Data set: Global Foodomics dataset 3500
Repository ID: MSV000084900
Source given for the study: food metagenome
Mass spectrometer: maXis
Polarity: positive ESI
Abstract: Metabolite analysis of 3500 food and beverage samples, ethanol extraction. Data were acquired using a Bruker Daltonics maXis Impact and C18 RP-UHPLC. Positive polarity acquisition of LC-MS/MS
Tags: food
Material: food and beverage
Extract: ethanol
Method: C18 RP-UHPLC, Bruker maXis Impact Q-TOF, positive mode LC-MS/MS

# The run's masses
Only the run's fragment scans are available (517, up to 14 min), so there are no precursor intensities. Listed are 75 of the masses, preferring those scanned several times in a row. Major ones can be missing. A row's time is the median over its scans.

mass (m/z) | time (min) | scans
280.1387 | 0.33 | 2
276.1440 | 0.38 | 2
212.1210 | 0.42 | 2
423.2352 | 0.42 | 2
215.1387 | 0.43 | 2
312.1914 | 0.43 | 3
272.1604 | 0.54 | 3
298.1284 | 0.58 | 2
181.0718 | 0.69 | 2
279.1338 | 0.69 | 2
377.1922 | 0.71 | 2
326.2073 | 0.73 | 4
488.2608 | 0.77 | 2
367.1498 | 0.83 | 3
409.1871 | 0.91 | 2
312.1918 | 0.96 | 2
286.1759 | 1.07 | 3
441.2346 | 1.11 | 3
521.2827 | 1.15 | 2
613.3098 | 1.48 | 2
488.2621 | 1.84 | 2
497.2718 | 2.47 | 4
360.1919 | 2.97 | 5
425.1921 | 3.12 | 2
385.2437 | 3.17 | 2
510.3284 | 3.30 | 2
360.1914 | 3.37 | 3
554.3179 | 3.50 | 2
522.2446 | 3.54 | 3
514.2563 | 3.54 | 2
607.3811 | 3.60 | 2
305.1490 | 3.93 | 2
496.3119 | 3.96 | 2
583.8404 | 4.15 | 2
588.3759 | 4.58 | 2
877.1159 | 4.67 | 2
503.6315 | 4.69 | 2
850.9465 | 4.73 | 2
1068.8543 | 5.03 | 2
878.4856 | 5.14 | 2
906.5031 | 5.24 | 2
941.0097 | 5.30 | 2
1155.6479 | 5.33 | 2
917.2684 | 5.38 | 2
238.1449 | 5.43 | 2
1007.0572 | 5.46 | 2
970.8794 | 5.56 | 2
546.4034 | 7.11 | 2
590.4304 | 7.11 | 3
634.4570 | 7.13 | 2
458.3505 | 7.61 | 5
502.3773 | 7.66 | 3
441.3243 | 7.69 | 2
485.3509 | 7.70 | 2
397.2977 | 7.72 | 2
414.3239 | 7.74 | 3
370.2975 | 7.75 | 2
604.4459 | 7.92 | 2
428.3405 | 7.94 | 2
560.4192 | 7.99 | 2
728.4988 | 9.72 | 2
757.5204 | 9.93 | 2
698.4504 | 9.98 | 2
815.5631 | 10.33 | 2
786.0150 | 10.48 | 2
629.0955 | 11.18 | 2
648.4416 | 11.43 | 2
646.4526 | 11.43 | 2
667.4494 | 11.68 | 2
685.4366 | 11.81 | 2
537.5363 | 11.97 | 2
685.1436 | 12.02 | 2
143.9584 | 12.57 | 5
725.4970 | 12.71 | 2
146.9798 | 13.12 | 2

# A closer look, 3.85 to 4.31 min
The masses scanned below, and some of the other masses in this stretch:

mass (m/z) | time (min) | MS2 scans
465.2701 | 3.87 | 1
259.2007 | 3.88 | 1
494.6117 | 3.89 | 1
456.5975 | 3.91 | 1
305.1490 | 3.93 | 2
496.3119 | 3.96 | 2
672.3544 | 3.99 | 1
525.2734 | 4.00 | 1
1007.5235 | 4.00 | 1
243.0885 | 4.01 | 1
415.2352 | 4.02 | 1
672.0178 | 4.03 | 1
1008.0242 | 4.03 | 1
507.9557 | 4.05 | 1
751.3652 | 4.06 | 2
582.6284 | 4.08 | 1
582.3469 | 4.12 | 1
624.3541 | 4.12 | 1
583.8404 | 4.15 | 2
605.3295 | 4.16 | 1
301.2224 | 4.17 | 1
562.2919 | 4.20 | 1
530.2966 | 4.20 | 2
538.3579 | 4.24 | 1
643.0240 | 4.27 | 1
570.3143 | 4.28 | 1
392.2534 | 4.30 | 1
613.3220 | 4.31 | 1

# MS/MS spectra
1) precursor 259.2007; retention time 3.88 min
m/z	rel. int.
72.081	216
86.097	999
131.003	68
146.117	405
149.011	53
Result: C13H27N2O3+; most likely C13H26N2O3 as [M+H]+. No structure assigned. Estimated probability 0.91. Class: Carboxylic acids and derivatives.
Chance of each structure for C13H26N2O3 [M+H]+: Leu-leu-ome, COC(=O)C(CC(C)C)NC(=O)C(N)CC(C)C (0.13); CCC(C)C(NC(=O)C(N)CC(C)C)C(=O)OC (in silico) (0.09); not listed (0.78)
Annotated peaks: 72.081 C4H10N+ (loss of C9H17NO3); 86.097 C5H12N+ (loss of C8H15NO3); 146.117 C7H16NO2+ (loss of C6H11NO)

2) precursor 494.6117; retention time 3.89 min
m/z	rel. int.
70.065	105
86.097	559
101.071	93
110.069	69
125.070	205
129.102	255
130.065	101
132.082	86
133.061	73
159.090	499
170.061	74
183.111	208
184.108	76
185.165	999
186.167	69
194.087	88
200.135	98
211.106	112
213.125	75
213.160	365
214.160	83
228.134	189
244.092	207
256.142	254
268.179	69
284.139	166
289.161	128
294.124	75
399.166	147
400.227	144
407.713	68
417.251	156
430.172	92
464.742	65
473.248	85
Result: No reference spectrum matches. No confident formula. Fragments with one fitting formula: 132.082 C9H10N+, 130.065 C9H8N+, 101.071 C4H9N2O+, 86.097 C5H12N+, 70.065 C4H8N+. Often a marker: 86.097 (leucine or isoleucine immonium); isomers are possible.

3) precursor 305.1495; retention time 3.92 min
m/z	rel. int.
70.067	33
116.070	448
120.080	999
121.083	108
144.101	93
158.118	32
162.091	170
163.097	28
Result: C16H21N2O4+; most likely C16H20N2O4 as [M+H]+. No structure assigned. Estimated probability 0.73.
Annotated peaks: 116.070 C5H10NO2+ (loss of C11H11NO2); 120.080 C8H10N+ (loss of C8H11NO4); 144.101 C7H14NO2+ (loss of C9H7NO2); 162.091 C10H12NO+ (loss of C6H9NO3)

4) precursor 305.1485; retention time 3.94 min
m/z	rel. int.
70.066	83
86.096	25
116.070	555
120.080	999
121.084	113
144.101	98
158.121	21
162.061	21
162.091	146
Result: C16H21N2O4+; most likely C16H20N2O4 as [M+H]+. No structure assigned. Estimated probability 0.73.
Annotated peaks: 70.066 C4H8N+; 116.070 C5H10NO2+ (loss of C11H11NO2); 120.080 C8H10N+ (loss of C8H11NO4); 144.101 C7H14NO2+ (loss of C9H7NO2); 162.091 C10H12NO+ (loss of C6H9NO3)

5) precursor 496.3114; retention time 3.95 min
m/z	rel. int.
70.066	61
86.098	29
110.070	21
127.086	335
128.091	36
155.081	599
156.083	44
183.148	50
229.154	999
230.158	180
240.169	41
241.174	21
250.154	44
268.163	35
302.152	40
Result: C24H42N5O6+; most likely C24H41N5O6 as [M+H]+. No structure assigned. Estimated probability 0.75. Class: Polypeptides.
Annotated peaks: 70.066 C4H8N+; 127.086 C6H11N2O+; 155.081 C7H11N2O2+; 183.148 C10H19N2O+; 229.154 C11H21N2O3+; 240.169 C12H22N3O2+; 250.154 C13H20N3O2+

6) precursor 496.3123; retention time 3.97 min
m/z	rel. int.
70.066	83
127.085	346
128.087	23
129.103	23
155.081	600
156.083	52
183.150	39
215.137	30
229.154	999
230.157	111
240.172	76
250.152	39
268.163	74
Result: Tentative composition C24H42N5O6+. Estimated probability 0.75. Class: Polypeptides.
Annotated peaks: 70.066 C4H8N+; 127.085 C6H11N2O+; 155.081 C7H11N2O2+; 229.154 C11H21N2O3+

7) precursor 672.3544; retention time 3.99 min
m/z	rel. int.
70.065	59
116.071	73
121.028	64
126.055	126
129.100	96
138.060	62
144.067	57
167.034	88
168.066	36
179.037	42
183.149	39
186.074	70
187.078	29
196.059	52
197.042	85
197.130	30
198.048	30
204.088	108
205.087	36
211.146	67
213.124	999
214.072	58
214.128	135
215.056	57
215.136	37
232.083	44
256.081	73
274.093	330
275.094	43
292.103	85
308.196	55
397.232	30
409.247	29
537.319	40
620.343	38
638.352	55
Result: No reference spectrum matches. No confident formula. Fragments with one fitting formula: 116.071 C5H10NO2+, 70.065 C4H8N+.

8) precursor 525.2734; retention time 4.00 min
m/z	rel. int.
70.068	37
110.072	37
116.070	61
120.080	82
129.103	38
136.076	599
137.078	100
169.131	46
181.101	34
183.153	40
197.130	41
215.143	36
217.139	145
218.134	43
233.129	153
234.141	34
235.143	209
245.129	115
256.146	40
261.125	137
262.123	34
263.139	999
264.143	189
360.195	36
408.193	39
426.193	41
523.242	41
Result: Ion formula C28H37N4O6+; adduct and structure open. Estimated probability 1.00. Class: Carboxylic acids and derivatives.
Annotated peaks: 116.070 C5H10NO2+; 120.080 C8H10N+; 136.076 C8H10NO+; 197.130 C10H17N2O2+; 233.129 C13H17N2O2+; 235.143 C13H19N2O2+; 245.129 C14H17N2O2+; 263.139 C14H19N2O3+; 426.193 C24H28NO6+ (loss of C4H9N3)

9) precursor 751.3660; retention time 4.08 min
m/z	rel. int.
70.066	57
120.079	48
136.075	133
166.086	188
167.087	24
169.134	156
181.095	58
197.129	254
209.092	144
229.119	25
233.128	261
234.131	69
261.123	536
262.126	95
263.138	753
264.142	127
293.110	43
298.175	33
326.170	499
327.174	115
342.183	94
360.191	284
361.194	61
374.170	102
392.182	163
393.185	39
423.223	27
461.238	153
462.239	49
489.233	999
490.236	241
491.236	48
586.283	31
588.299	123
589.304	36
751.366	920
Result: [M+H]+ of C38H50N6O10; probably CC(C)C(NC(=O)C1CCCN1C(=O)C(N)Cc1ccc(O)cc1)C(=O)NC(CCC(=O)O)C(=O)N1CCCC1C(=O)NC(Cc1ccccc1)C(=O)O or a near isomer. Estimated probability 0.78. Class: Carboxylic acids and derivatives.
Annotated peaks: 70.066 C4H8N+; 136.075 C8H10NO+; 166.086 C9H12NO2+; 169.134 C9H17N2O+; 197.129 C10H17N2O2+; 209.092 C10H13N2O3+; 233.128 C13H17N2O2+; 261.123 C14H17N2O3+; 263.138 C14H19N2O3+; 293.110 C9H17N4O7+; 326.170 C15H24N3O5+; 360.191 C19H26N3O4+; 374.170 C19H24N3O5+; 751.366 C38H51N6O10+ (precursor)

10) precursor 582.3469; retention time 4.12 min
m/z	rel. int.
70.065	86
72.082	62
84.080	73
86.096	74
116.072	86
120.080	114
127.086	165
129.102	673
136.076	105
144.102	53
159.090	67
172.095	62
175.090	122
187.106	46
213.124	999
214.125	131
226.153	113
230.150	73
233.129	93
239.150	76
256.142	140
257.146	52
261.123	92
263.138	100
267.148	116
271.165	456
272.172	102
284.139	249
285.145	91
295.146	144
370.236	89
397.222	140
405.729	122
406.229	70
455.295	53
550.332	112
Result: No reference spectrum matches. No confident formula. Fragments with one fitting formula: 86.096 C5H12N+, 84.080 C5H10N+, 70.065 C4H8N+.

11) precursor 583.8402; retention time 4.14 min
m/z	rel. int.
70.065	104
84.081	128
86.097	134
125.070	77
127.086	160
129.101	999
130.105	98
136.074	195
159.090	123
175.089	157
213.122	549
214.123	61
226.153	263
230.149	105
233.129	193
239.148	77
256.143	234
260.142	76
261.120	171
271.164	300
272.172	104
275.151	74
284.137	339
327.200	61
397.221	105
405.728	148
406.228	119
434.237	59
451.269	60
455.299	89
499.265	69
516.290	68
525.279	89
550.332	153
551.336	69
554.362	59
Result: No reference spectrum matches. No confident formula. Fragments with one fitting formula: 86.097 C5H12N+, 84.081 C5H10N+, 70.065 C4H8N+.

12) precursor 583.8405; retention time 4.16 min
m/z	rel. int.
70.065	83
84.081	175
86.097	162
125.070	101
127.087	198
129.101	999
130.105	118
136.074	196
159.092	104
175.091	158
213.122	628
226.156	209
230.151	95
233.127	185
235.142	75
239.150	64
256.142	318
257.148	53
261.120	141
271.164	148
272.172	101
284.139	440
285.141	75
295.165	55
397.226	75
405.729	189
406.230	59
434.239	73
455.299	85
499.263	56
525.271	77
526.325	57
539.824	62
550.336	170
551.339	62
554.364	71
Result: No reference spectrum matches. No confident formula. Fragments with one fitting formula: 86.097 C5H12N+, 84.081 C5H10N+, 70.065 C4H8N+. Often a marker: 86.097 (leucine or isoleucine immonium), 84.081 (lysine or pipecolate immonium); isomers are possible.

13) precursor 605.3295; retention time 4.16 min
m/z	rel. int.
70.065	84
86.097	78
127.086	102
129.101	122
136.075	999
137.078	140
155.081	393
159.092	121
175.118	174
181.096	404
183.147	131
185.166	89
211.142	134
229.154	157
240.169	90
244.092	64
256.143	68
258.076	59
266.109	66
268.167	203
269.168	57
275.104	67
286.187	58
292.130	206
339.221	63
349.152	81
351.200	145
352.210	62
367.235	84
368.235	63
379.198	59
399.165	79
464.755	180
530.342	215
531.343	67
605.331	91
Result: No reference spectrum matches. No confident formula. Fragments with one fitting formula: 86.097 C5H12N+, 70.065 C4H8N+.

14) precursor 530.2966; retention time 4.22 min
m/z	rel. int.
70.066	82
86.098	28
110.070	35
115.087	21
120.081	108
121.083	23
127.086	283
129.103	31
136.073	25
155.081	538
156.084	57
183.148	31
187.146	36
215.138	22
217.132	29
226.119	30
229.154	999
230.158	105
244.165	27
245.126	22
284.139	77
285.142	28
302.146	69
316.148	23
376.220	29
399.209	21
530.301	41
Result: C27H40N5O6+; most likely C27H39N5O6 as [M+H]+. No structure assigned. Estimated probability 0.98. Class: Polypeptides.
Chance of each structure for C27H39N5O6 [M+H]+: CCC(C)C(NC(=O)C1CCCN1C(=O)C(Cc1ccccc1)NC(=O)C1CCCN1C(=O)CN)C(=O)O (0.49); CC(C)CC(NC(=O)C1CCCN1C(=O)C(Cc1ccccc1)NC(=O)C1CCCN1C(=O)CN)C(=O)O (0.21); not listed (0.30)
Annotated peaks: 70.066 C4H8N+; 120.081 C8H10N+; 127.086 C6H11N2O+; 155.081 C7H11N2O2+; 229.154 C11H21N2O3+; 284.139 C16H18N3O2+; 302.146 C11H20N5O5+; 530.301 C27H40N5O6+ (precursor)

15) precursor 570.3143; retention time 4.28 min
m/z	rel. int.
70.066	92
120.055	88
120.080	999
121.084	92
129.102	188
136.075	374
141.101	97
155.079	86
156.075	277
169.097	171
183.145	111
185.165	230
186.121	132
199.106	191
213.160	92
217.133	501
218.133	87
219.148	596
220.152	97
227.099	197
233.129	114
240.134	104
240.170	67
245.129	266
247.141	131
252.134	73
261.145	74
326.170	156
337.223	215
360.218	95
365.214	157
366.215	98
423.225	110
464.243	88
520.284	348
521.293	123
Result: Tentative composition C26H44N5O9+. The call may need more than this one scan. Estimated probability 0.52.
Annotated peaks: 70.066 C4H8N+; 120.055 C6H6N3+; 120.080 C8H10N+; 129.102 C6H13N2O+; 136.075 C8H10NO+; 141.101 C7H13N2O+; 169.097 C8H13N2O2+; 185.165 C10H21N2O+; 213.160 C11H21N2O2+; 217.133 C13H17N2O+; 219.148 C13H19N2O+; 227.099 C5H15N4O6+; 233.129 C13H17N2O2+; 240.134 C11H18N3O3+; 240.170 C12H22N3O2+; 245.129 C14H17N2O2+; 252.134 C12H18N3O3+; 261.145 C11H21N2O5+; 326.170 C15H24N3O5+; 360.218 C21H30NO4+; 365.214 C17H33O8+; 366.215 C17H28N5O4+

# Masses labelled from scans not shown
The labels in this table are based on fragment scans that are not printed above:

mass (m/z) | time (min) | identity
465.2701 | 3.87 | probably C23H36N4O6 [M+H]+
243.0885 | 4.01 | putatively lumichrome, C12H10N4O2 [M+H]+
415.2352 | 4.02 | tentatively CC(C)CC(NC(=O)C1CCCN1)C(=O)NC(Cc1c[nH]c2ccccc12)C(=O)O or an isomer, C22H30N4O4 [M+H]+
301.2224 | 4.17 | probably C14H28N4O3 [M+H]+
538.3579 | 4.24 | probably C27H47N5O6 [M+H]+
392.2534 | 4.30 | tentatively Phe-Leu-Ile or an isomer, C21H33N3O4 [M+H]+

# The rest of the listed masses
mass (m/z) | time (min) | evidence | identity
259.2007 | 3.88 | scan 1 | probably C13H26N2O3 [M+H]+
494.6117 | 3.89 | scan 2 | unassigned
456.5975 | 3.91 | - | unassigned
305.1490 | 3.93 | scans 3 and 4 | probably C16H20N2O4 [M+H]+
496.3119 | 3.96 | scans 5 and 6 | probably C24H41N5O6 [M+H]+
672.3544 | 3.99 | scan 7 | unassigned
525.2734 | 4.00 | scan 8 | C28H37N4O6+
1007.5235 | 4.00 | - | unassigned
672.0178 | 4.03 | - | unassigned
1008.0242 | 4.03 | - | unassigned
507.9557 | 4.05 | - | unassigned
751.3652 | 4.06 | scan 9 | likely CC(C)C(NC(=O)C1CCCN1C(=O)C(N)Cc1ccc(O)cc1)C(=O)NC(CCC(=O)O)C(=O)N1CCCC1C(=O)NC(Cc1ccccc1)C(=O)O or an isomer, C38H50N6O10 [M+H]+
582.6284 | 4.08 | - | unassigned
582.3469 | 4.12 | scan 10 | unassigned
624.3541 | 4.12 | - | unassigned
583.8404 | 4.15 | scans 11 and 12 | unassigned
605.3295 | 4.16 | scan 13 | unassigned
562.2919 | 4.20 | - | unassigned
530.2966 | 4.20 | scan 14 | probably C27H39N5O6 [M+H]+
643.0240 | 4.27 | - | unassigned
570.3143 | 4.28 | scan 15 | tentatively C26H44N5O9+
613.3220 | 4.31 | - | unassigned